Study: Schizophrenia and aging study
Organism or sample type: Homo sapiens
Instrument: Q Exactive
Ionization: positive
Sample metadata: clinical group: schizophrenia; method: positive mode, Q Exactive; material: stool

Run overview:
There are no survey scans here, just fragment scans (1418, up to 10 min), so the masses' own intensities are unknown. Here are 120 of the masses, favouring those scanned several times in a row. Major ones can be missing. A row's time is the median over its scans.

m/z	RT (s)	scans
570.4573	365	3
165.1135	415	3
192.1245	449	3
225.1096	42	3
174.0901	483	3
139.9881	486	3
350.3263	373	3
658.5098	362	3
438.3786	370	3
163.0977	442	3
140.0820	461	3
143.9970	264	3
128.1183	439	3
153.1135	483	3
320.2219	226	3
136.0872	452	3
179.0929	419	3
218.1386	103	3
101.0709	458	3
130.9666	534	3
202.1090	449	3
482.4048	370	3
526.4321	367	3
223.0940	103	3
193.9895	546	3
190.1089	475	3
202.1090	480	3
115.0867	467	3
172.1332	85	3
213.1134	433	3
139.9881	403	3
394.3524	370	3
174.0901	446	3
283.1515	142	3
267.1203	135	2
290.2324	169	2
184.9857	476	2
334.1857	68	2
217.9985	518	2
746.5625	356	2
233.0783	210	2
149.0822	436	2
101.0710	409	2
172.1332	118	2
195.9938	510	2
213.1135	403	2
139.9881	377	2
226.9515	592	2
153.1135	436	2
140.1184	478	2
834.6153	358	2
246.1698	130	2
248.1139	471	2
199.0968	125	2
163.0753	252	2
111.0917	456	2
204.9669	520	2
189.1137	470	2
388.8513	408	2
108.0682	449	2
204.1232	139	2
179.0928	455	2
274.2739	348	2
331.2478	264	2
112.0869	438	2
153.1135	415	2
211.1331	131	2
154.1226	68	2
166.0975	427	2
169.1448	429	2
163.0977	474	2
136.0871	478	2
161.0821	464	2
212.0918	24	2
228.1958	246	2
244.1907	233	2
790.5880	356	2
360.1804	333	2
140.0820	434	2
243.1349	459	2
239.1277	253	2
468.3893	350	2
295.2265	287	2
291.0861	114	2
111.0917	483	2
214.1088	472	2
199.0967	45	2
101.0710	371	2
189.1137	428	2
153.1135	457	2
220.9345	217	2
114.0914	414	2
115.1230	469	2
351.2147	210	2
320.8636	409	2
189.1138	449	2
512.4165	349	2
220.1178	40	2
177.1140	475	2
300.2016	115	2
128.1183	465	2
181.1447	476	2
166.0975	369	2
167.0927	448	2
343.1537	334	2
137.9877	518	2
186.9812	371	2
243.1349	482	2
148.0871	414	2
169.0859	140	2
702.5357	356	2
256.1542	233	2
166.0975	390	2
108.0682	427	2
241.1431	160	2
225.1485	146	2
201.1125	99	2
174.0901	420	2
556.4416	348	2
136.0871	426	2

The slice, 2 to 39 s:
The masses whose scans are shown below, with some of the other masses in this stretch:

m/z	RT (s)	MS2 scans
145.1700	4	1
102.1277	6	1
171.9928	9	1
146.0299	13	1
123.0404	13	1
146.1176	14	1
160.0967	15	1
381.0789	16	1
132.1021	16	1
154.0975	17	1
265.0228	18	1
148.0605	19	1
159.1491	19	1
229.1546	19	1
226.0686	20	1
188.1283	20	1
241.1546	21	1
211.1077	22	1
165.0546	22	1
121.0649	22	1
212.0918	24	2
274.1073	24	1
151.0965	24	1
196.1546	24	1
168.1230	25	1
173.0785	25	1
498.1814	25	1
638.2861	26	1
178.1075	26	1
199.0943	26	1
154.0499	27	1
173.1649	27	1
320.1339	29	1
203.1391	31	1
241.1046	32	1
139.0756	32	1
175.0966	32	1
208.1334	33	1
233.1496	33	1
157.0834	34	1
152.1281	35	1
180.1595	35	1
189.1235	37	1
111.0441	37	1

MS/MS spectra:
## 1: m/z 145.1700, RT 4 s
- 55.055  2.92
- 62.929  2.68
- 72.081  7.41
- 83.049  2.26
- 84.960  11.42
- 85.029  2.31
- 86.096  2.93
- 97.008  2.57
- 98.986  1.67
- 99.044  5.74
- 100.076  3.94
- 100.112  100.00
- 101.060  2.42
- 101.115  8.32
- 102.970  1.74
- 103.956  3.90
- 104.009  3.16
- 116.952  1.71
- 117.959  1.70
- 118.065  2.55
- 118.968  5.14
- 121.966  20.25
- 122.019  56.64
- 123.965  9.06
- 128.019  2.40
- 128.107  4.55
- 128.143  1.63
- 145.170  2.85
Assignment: C8H21N2+; most likely C8H20N2 as [M+H]+. No structure assigned. (p = 0.92). Likely class: Organonitrogen compounds.
Peak formulas, by exact mass:
  m/z 145.170 C8H21N2+ precursor
  m/z 100.112 C6H14N+ (loss of C2H7N)
  m/z 72.081 C4H10N+ (loss of C4H11N)

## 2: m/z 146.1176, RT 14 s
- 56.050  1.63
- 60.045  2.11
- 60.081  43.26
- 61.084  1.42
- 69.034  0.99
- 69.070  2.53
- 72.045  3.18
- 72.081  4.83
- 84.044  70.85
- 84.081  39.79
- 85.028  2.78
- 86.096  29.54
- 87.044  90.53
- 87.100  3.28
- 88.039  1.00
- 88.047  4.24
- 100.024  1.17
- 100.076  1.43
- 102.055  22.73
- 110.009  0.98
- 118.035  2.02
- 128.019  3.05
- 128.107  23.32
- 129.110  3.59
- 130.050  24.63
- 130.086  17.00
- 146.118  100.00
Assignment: Composition C7H16NO2+; not identified further. (p = 1.00).
Peak formulas, by exact mass:
  m/z 146.118 C7H16NO2+ precursor
  m/z 130.086 C6H12NO2+ (loss of CH4)
  m/z 128.107 C7H14NO+ (loss of H2O)
  m/z 102.055 C4H8NO2+ (loss of C3H8)
  m/z 87.044 C4H7O2+ (loss of C3H9N)
  m/z 86.096 C5H12N+ (loss of C2H4O2)
  m/z 84.081 C5H10N+ (loss of C2H6O2)
  m/z 84.044 C4H6NO+
  m/z 72.081 C4H10N+ (loss of C3H6O2)
  m/z 60.081 C3H10N+ (loss of C4H6O2)

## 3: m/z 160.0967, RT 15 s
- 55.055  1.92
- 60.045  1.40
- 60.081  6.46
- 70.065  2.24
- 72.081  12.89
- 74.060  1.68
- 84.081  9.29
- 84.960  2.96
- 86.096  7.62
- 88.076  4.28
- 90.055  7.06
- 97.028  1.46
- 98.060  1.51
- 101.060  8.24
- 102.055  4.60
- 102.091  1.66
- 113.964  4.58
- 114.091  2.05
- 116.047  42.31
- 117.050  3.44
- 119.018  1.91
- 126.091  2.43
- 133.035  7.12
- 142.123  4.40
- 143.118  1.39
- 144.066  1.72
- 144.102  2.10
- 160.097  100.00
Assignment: Composition C7H14NO3+; not identified further. (p = 0.99).
Peak formulas, by exact mass:
  m/z 160.097 C7H14NO3+ precursor
  m/z 144.066 C6H10NO3+ (loss of CH4)
  m/z 114.091 C6H12NO+ (loss of CH2O2)
  m/z 102.055 C4H8NO2+ (loss of C3H6O)
  m/z 101.060 C5H9O2+ (loss of C2H5NO)
  m/z 90.055 C3H8NO2+ (loss of C4H6O)
  m/z 88.076 C4H10NO+ (loss of C3H4O2)
  m/z 86.096 C5H12N+ (loss of C2H2O3)
  m/z 84.081 C5H10N+ (loss of C2H4O3)
  m/z 72.081 C4H10N+ (loss of C3H4O3)
  m/z 70.065 C4H8N+ (loss of C3H6O3)
  m/z 60.081 C3H10N+
  m/z 55.055 C4H7+

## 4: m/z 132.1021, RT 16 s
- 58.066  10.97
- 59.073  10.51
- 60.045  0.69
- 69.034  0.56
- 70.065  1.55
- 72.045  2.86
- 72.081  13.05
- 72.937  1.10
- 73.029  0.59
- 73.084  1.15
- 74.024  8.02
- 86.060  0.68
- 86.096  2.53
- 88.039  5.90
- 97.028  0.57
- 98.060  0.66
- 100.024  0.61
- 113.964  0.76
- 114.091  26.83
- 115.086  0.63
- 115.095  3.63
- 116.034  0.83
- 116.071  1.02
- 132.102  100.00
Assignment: C6H14NO2+; most likely C6H13NO2 as [M+H]+. No structure assigned. (p = 0.81).
Peak formulas, by exact mass:
  m/z 132.102 C6H14NO2+ precursor
  m/z 114.091 C6H12NO+ (loss of H2O)
  m/z 88.039 C3H6NO2+ (loss of C3H8)
  m/z 86.096 C5H12N+ (loss of CH2O2)
  m/z 74.024 C2H4NO2+ (loss of C4H10)
  m/z 72.081 C4H10N+ (loss of C2H4O2)
  m/z 72.045 C3H6NO+ (loss of C3H8O)
  m/z 70.065 C4H8N+ (loss of C2H6O2)
  m/z 58.066 C3H8N+ (loss of C3H6O2)

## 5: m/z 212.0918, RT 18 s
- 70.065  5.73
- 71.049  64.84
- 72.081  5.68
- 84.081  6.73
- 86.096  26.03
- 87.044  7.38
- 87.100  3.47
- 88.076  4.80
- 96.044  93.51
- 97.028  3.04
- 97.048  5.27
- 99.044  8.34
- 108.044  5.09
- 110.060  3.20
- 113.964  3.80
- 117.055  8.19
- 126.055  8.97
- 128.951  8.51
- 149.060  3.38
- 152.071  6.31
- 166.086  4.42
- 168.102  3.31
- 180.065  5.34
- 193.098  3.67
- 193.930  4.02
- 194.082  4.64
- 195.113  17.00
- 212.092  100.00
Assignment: C10H14NO4+; most likely C10H13NO4 as [M+H]+. No structure assigned. (p = 0.73).
Peak formulas, by exact mass:
  m/z 212.092 C10H14NO4+ precursor
  m/z 194.082 C10H12NO3+ (loss of H2O)
  m/z 180.065 C9H10NO3+ (loss of CH4O)
  m/z 166.086 C9H12NO2+ (loss of CH2O2)
  m/z 152.071 C8H10NO2+ (loss of C2H4O2)
  m/z 126.055 C6H8NO2+ (loss of C4H6O2)
  m/z 117.055 C5H9O3+ (loss of C5H5NO)
  m/z 108.044 C6H6NO+
  m/z 99.044 C5H7O2+
  m/z 96.044 C5H6NO+
  m/z 88.076 C4H10NO+
  m/z 87.044 C4H7O2+
  m/z 84.081 C5H10N+
  m/z 72.081 C4H10N+
  m/z 71.049 C4H7O+
  m/z 70.065 C4H8N+

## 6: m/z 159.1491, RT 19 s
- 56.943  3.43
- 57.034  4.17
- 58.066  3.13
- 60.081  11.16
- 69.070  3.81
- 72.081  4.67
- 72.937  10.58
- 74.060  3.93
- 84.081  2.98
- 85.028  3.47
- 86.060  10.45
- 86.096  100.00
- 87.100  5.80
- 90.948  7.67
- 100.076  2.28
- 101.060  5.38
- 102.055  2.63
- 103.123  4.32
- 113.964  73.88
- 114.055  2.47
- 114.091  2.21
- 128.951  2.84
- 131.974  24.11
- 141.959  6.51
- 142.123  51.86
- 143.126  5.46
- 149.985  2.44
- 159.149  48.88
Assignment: C3:0 Cadaverine, CCC(=O)NCCCCCN; C8H18N2O, [M+H]+. No standard was run. (p = 0.91). Likely class: Carboxylic acids and derivatives.
Ranked candidates for C8H18N2O [M+H]+:
  C3:0 Cadaverine, CCC(=O)NCCCCCN 91%
  not listed 9%
Peak formulas, by exact mass:
  m/z 159.149 C8H19N2O+ precursor
  m/z 142.123 C8H16NO+ (loss of NH3)
  m/z 103.123 C5H15N2+ (*NCCCCCN)
  m/z 86.096 C5H12N+ (*CCCCCN)
  m/z 86.060 C4H8NO+ (*CNC(=O)CC)
  m/z 72.081 C4H10N+ (*CCCCN)
  m/z 60.081 C3H10N+ (loss of C5H9NO)
  m/z 57.034 C3H5O+

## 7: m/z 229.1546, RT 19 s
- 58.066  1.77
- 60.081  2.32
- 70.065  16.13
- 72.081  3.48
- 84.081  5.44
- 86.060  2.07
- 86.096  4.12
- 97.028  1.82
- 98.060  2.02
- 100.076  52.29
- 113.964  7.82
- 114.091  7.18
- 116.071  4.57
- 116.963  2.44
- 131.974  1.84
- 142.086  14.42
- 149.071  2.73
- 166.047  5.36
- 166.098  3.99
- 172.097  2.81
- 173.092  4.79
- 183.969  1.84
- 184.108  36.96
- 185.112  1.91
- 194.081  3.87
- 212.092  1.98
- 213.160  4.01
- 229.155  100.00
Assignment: Composition C11H21N2O3+; not identified further. (p = 0.97).
Peak formulas, by exact mass:
  m/z 229.155 C11H21N2O3+ precursor
  m/z 173.092 C7H13N2O3+ (loss of C4H8)
  m/z 172.097 C8H14NO3+ (loss of C3H7N)
  m/z 149.071 C8H9N2O+
  m/z 142.086 C7H12NO2+ (loss of C4H9NO)
  m/z 116.071 C5H10NO2+
  m/z 114.091 C6H12NO+
  m/z 100.076 C5H10NO+
  m/z 86.096 C5H12N+
  m/z 84.081 C5H10N+
  m/z 72.081 C4H10N+
  m/z 70.065 C4H8N+
  m/z 60.081 C3H10N+

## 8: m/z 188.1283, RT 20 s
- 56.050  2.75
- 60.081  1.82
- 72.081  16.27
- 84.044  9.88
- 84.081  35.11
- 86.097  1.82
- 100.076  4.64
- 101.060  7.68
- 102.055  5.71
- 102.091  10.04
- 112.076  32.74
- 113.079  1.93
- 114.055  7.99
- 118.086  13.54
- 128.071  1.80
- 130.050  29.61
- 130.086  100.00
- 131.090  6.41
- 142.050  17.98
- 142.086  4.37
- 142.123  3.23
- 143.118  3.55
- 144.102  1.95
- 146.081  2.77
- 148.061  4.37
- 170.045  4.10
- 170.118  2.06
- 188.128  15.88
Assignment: C9H18NO3+; most likely C9H17NO3 as [M+H]+. No structure assigned. (p = 0.97). Likely class: Carboxylic acids and derivatives.
Ranked candidates for C9H17NO3 [M+H]+:
  CC(=O)CC(C)NC(C)(C)C(=O)O 7%
  3-methyl-2-(3-oxobutylamino)butanoic acid, CC(=O)CCNC(C(=O)O)C(C)C 5%
  not listed 88%
Peak formulas, by exact mass:
  m/z 188.128 C9H18NO3+ precursor
  m/z 142.086 C7H12NO2+ (loss of C2H6O)
  m/z 130.086 C6H12NO2+ (loss of C3H6O)
  m/z 130.050 C5H8NO3+ (loss of C4H10)
  m/z 118.086 C5H12NO2+ (loss of C4H6O)
  m/z 114.055 C5H8NO2+ (loss of C4H10O)
  m/z 112.076 C6H10NO+ (loss of C3H8O2)
  m/z 102.091 C5H12NO+ (loss of C4H6O2)
  m/z 102.055 C4H8NO2+ (loss of C5H10O)
  m/z 101.060 C5H9O2+ (loss of C4H9NO)
  m/z 100.076 C5H10NO+ (loss of C4H8O2)
  m/z 84.081 C5H10N+
  m/z 84.044 C4H6NO+
  m/z 72.081 C4H10N+

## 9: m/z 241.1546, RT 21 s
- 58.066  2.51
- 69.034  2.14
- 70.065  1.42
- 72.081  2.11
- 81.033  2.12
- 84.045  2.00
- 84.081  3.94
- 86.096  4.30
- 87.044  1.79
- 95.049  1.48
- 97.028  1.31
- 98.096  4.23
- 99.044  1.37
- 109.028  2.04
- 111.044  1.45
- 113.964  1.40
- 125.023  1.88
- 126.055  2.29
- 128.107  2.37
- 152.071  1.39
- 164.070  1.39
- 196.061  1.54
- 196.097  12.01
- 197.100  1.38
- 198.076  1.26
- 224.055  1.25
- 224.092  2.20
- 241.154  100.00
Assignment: Composition C12H21N2O3+; not identified further. (p = 0.91).
Peak formulas, by exact mass:
  m/z 241.154 C12H21N2O3+ precursor
  m/z 196.097 C10H14NO3+ (loss of C2H7N)
  m/z 164.070 C9H10NO2+
  m/z 152.071 C8H10NO2+ (loss of C4H11NO)
  m/z 128.107 C7H14NO+
  m/z 126.055 C6H8NO2+
  m/z 125.023 C6H5O3+
  m/z 111.044 C6H7O2+
  m/z 109.028 C6H5O2+
  m/z 99.044 C5H7O2+
  m/z 98.096 C6H12N+
  m/z 97.028 C5H5O2+
  m/z 95.049 C6H7O+
  m/z 87.044 C4H7O2+
  m/z 86.096 C5H12N+
  m/z 84.081 C5H10N+
  m/z 84.045 C4H6NO+
  m/z 81.033 C5H5O+
  m/z 72.081 C4H10N+
  m/z 70.065 C4H8N+
  m/z 69.034 C4H5O+
  m/z 58.066 C3H8N+

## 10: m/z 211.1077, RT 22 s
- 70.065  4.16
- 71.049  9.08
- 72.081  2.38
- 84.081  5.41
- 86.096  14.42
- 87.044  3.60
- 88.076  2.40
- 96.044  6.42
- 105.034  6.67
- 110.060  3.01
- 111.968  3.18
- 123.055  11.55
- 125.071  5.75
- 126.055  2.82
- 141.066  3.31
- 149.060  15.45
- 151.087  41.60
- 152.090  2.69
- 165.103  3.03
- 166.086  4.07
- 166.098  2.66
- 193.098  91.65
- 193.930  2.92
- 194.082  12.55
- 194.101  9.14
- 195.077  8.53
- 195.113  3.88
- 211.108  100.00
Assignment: Composition C10H15N2O3+; not identified further. (p = 0.96).
Peak formulas, by exact mass:
  m/z 211.108 C10H15N2O3+ precursor
  m/z 195.077 C9H11N2O3+ (loss of CH4)
  m/z 194.082 C10H12NO3+ (loss of NH3)
  m/z 193.098 C10H13N2O2+ (loss of H2O)
  m/z 166.086 C9H12NO2+ (loss of CH3NO)
  m/z 151.087 C8H11N2O+ (loss of C2H4O2)
  m/z 149.060 C9H9O2+ (loss of CH6N2O)
  m/z 125.071 C6H9N2O+ (loss of C4H6O2)
  m/z 123.055 C6H7N2O+ (loss of C4H8O2)
  m/z 105.034 C7H5O+
  m/z 96.044 C5H6NO+
  m/z 86.096 C5H12N+
  m/z 84.081 C5H10N+
  m/z 71.049 C4H7O+
  m/z 70.065 C4H8N+

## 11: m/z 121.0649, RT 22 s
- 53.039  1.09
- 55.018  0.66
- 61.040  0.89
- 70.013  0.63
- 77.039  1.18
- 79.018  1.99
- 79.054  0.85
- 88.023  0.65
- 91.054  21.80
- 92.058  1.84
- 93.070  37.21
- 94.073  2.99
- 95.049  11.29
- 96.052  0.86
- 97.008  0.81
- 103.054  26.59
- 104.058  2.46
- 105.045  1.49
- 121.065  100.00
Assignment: Composition C8H9O+; not identified further. (p = 1.00).
Peak formulas, by exact mass:
  m/z 121.065 C8H9O+ precursor
  m/z 103.054 C8H7+ (loss of H2O)
  m/z 95.049 C6H7O+ (loss of C2H2)
  m/z 93.070 C7H9+ (loss of CO)
  m/z 91.054 C7H7+ (loss of CH2O)
  m/z 79.018 C5H3O+ (loss of C3H6)

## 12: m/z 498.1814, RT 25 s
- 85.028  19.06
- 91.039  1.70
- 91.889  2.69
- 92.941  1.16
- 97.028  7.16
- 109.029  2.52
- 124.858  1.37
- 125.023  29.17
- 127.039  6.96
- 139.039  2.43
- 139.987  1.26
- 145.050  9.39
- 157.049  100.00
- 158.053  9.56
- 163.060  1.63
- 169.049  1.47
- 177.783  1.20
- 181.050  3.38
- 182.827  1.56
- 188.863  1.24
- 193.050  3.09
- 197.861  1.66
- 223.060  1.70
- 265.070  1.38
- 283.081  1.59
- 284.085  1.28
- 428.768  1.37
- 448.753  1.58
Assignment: C19H32NO14+; most likely C19H28O14 as [M+NH4]+. No structure assigned. (p = 0.99).
Ranked candidates for C19H28O14 [M+NH4]+:
  COc1cc(OC2OC(COC3OC(CO)C(O)C(O)C3O)C(O)C(O)C2O)cc(O)c1O (in silico) 9%
  COc1c(O)cc(OC2OC(COC3OC(CO)C(O)C(O)C3O)C(O)C(O)C2O)cc1O (in silico) 4%
  not listed 87%
Peak formulas, by exact mass:
  m/z 157.049 C7H9O4+
  m/z 145.050 C6H9O4+
  m/z 127.039 C6H7O3+
  m/z 125.023 C6H5O3+
  m/z 97.028 C5H5O2+
  m/z 85.028 C4H5O2+

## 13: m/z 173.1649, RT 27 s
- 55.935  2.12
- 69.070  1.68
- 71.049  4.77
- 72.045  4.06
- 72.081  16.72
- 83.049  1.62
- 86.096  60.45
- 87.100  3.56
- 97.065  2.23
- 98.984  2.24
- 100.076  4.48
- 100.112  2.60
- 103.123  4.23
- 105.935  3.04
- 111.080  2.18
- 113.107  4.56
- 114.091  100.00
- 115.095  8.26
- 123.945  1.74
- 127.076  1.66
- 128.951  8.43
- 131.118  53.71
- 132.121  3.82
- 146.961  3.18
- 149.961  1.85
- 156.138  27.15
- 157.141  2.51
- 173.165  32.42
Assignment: C9H21N2O+; most likely C9H20N2O as [M+H]+. No structure assigned. (p = 0.98). Likely class: Carboximidic acids and derivatives.
Ranked candidates for C9H20N2O [M+H]+:
  N-(5-aminopentyl)butanamide, CCCC(=O)NCCCCCN (in silico) 10%
  N-(5-aminopentyl)-2-methylpropanamide, CC(C)C(=O)NCCCCCN 9%
  not listed 81%
Peak formulas, by exact mass:
  m/z 173.165 C9H21N2O+ precursor
  m/z 156.138 C9H18NO+ (loss of NH3)
  m/z 131.118 C6H15N2O+ (loss of C3H6)
  m/z 114.091 C6H12NO+ (loss of C3H9N)
  m/z 113.107 C6H13N2+ (loss of C3H8O)
  m/z 103.123 C5H15N2+ (loss of C4H6O)
  m/z 100.076 C5H10NO+ (loss of C4H11N)
  m/z 86.096 C5H12N+ (loss of C4H9NO)
  m/z 72.081 C4H10N+
  m/z 72.045 C3H6NO+
  m/z 71.049 C4H7O+

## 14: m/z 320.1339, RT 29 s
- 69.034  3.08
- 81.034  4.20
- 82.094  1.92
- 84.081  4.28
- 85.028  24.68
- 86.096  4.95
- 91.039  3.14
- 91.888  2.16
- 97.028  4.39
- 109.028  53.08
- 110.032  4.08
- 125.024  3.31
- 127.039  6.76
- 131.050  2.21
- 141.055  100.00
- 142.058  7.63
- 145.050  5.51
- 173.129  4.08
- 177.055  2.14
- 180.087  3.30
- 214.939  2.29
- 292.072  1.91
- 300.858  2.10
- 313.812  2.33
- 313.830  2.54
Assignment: C13H22NO8+; most likely C13H18O8 as [M+NH4]+. No structure assigned. (p = 0.98). Likely class: Organooxygen compounds.
Ranked candidates for C13H18O8 [M+NH4]+:
  Methoxybenzenediol + O-Hex, COc1cc(O)ccc1OC1OC(CO)C(O)C(O)C1O 26%
  COc1cc(O)cc(OC2OC(CO)C(O)C(O)C2O)c1 13%
  Tachioside, COc1cc(OC2OC(CO)C(O)C(O)C2O)ccc1O 12%
  COc1ccc(O)c(OC2OC(CO)C(O)C(O)C2O)c1 7%
  COc1c(O)cccc1OC1OC(CO)C(O)C(O)C1O 6%
  not listed 36%
Peak formulas, by exact mass:
  m/z 145.050 C6H9O4+
  m/z 141.055 C7H9O3+
  m/z 127.039 C6H7O3+
  m/z 109.028 C6H5O2+
  m/z 97.028 C5H5O2+
  m/z 85.028 C4H5O2+
  m/z 81.034 C5H5O+

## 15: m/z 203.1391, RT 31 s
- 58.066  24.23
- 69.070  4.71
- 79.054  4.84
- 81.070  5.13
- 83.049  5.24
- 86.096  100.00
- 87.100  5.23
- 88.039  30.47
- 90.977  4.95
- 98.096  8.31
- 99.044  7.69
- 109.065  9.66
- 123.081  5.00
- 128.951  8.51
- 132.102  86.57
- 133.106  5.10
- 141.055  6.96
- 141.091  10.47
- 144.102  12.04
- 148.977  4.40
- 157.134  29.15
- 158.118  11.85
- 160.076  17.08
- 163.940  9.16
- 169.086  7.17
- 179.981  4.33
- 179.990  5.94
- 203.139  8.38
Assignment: C9H19N2O3+; most likely C9H18N2O3 as [M+H]+. No structure assigned. (p = 1.00). Likely class: Carboxylic acids and derivatives.
Ranked candidates for C9H18N2O3 [M+H]+:
  Ala-Leu, CC(C)CC(NC(=O)C(C)N)C(=O)O 17%
  Ala-Ile, CCC(C)C(NC(=O)C(C)N)C(=O)O 6%
  H-Beta-Ala-Leu-OH, CC(C)CC(NC(=O)CCN)C(=O)O 4%
  not listed 73%
Peak formulas, by exact mass:
  m/z 203.139 C9H19N2O3+ precursor
  m/z 158.118 C8H16NO2+ (loss of CH3NO)
  m/z 157.134 C8H17N2O+ (loss of CH2O2)
  m/z 144.102 C7H14NO2+ (loss of C2H5NO)
  m/z 141.091 C8H13O2+ (loss of CH6N2O)
  m/z 132.102 C6H14NO2+ (loss of C3H5NO)
  m/z 123.081 C8H11O+
  m/z 109.065 C7H9O+
  m/z 99.044 C5H7O2+
  m/z 98.096 C6H12N+
  m/z 88.039 C3H6NO2+
  m/z 86.096 C5H12N+
  m/z 83.049 C5H7O+
  m/z 81.070 C6H9+
  m/z 79.054 C6H7+
  m/z 69.070 C5H9+
  m/z 58.066 C3H8N+

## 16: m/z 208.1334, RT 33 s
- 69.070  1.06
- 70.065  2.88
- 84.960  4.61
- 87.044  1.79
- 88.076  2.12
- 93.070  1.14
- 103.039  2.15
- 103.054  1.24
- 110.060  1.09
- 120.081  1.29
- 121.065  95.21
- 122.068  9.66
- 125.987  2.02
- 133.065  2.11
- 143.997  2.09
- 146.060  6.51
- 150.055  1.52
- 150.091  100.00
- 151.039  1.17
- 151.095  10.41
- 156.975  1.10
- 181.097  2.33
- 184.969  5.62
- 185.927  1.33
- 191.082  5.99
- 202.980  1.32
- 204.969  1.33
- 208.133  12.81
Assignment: Composition C12H18NO2+; not identified further. (p = 1.00).
Peak formulas, by exact mass:
  m/z 208.133 C12H18NO2+ precursor
  m/z 150.091 C9H12NO+ (loss of C3H6O)
  m/z 146.060 C9H8NO+
  m/z 121.065 C8H9O+ (loss of C4H9NO)

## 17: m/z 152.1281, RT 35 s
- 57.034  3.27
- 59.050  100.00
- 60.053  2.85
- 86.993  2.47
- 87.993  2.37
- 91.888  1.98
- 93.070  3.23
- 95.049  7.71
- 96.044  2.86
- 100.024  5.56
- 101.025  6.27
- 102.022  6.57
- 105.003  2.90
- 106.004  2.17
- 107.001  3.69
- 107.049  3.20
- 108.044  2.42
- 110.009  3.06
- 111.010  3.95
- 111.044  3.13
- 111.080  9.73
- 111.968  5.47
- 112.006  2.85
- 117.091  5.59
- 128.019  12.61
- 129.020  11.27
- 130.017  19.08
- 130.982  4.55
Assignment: C6H18NO3+; most likely C6H14O3 as [M+NH4]+. No structure assigned. (p = 0.95). Likely class: Organooxygen compounds.
Ranked candidates for C6H14O3 [M+NH4]+:
  poly(propylene glycol) macromolecule, CC(O)COC(C)CO 11%
  1,1'-oxydi-2-propanol, CC(O)COCC(C)O 7%
  not listed 82%
Peak formulas, by exact mass:
  m/z 117.091 C6H13O2+ (loss of H2O + NH3)
  m/z 59.050 C3H7O+

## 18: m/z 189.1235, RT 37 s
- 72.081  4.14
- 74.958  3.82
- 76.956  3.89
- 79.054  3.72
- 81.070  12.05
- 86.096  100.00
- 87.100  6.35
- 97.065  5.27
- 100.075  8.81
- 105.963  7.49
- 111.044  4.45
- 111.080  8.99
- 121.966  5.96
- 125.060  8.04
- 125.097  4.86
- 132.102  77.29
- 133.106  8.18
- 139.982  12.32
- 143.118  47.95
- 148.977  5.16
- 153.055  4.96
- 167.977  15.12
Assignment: C8H17N2O3+; most likely C8H16N2O3 as [M+H]+. No structure assigned. (p = 0.97). Likely class: Carboxylic acids and derivatives.
Ranked candidates for C8H16N2O3 [M+H]+:
  Gly-Leu, CC(C)CC(NC(=O)CN)C(=O)O 35%
  Gly-Ile, CCC(C)C(NC(=O)CN)C(=O)O 8%
  not listed 57%
Peak formulas, by exact mass:
  m/z 143.118 C7H15N2O+ (loss of CH2O2)
  m/z 132.102 C6H14NO2+ (loss of C2H3NO)
  m/z 125.060 C7H9O2+
  m/z 111.080 C7H11O+ (loss of CH6N2O2)
  m/z 111.044 C6H7O2+
  m/z 100.075 C5H10NO+ (loss of C3H7NO2)
  m/z 97.065 C6H9O+ (loss of C2H8N2O2)
  m/z 86.096 C5H12N+
  m/z 81.070 C6H9+
  m/z 72.081 C4H10N+

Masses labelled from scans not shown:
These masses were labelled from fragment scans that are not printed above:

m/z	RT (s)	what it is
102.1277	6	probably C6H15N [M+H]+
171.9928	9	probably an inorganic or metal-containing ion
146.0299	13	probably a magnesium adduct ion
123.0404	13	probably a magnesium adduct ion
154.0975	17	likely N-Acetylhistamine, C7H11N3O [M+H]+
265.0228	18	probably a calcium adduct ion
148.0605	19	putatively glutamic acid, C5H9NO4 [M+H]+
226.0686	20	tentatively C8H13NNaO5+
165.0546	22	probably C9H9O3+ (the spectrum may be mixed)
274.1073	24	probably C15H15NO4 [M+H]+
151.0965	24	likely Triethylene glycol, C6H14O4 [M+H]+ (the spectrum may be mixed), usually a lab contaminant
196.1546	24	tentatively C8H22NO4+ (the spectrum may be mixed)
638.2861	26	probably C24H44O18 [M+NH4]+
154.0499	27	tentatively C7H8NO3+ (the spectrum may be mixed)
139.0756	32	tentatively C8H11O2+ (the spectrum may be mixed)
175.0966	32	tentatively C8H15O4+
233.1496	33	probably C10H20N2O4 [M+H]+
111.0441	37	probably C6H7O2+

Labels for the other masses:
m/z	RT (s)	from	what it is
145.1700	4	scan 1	probably C8H20N2 [M+H]+
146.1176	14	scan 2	C7H16NO2+
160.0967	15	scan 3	C7H14NO3+
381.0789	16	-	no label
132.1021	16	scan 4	probably C6H13NO2 [M+H]+
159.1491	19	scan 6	C3:0 Cadaverine, C8H18N2O [M+H]+
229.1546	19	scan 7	C11H21N2O3+
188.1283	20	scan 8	probably C9H17NO3 [M+H]+
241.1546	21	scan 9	C12H21N2O3+
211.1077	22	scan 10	C10H15N2O3+
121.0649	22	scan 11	C8H9O+
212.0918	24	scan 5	probably C10H13NO4 [M+H]+
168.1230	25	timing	probably [M+NH4]+ of the molecule that gives 151.0965 (likely Triethylene glycol), usually a lab contaminant
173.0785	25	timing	probably [M+Na]+ of the molecule that gives 151.0965 (likely Triethylene glycol), usually a lab contaminant
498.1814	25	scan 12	probably C19H28O14 [M+NH4]+
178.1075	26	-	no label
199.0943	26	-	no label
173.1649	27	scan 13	probably C9H20N2O [M+H]+
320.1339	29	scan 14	probably C13H18O8 [M+NH4]+
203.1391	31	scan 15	probably C9H18N2O3 [M+H]+
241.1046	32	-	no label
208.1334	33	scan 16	C12H18NO2+
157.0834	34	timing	probably [M+Na]+ of the molecule that gives 152.1281 (C6H14O3)
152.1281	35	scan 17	probably C6H14O3 [M+NH4]+
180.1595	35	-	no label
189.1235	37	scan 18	probably C8H16N2O3 [M+H]+

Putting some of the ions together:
- At 24 s, 3 masses probably come from one molecule, likely Triethylene glycol (C6H14O4), usually a lab contaminant: 151.0965 [M+H]+, 173.0785 [M+Na]+ and 168.1230 [M+NH4]+.
- At 35 s, 2 masses probably come from one molecule, C6H14O3: 152.1281 [M+NH4]+ and 157.0834 [M+Na]+.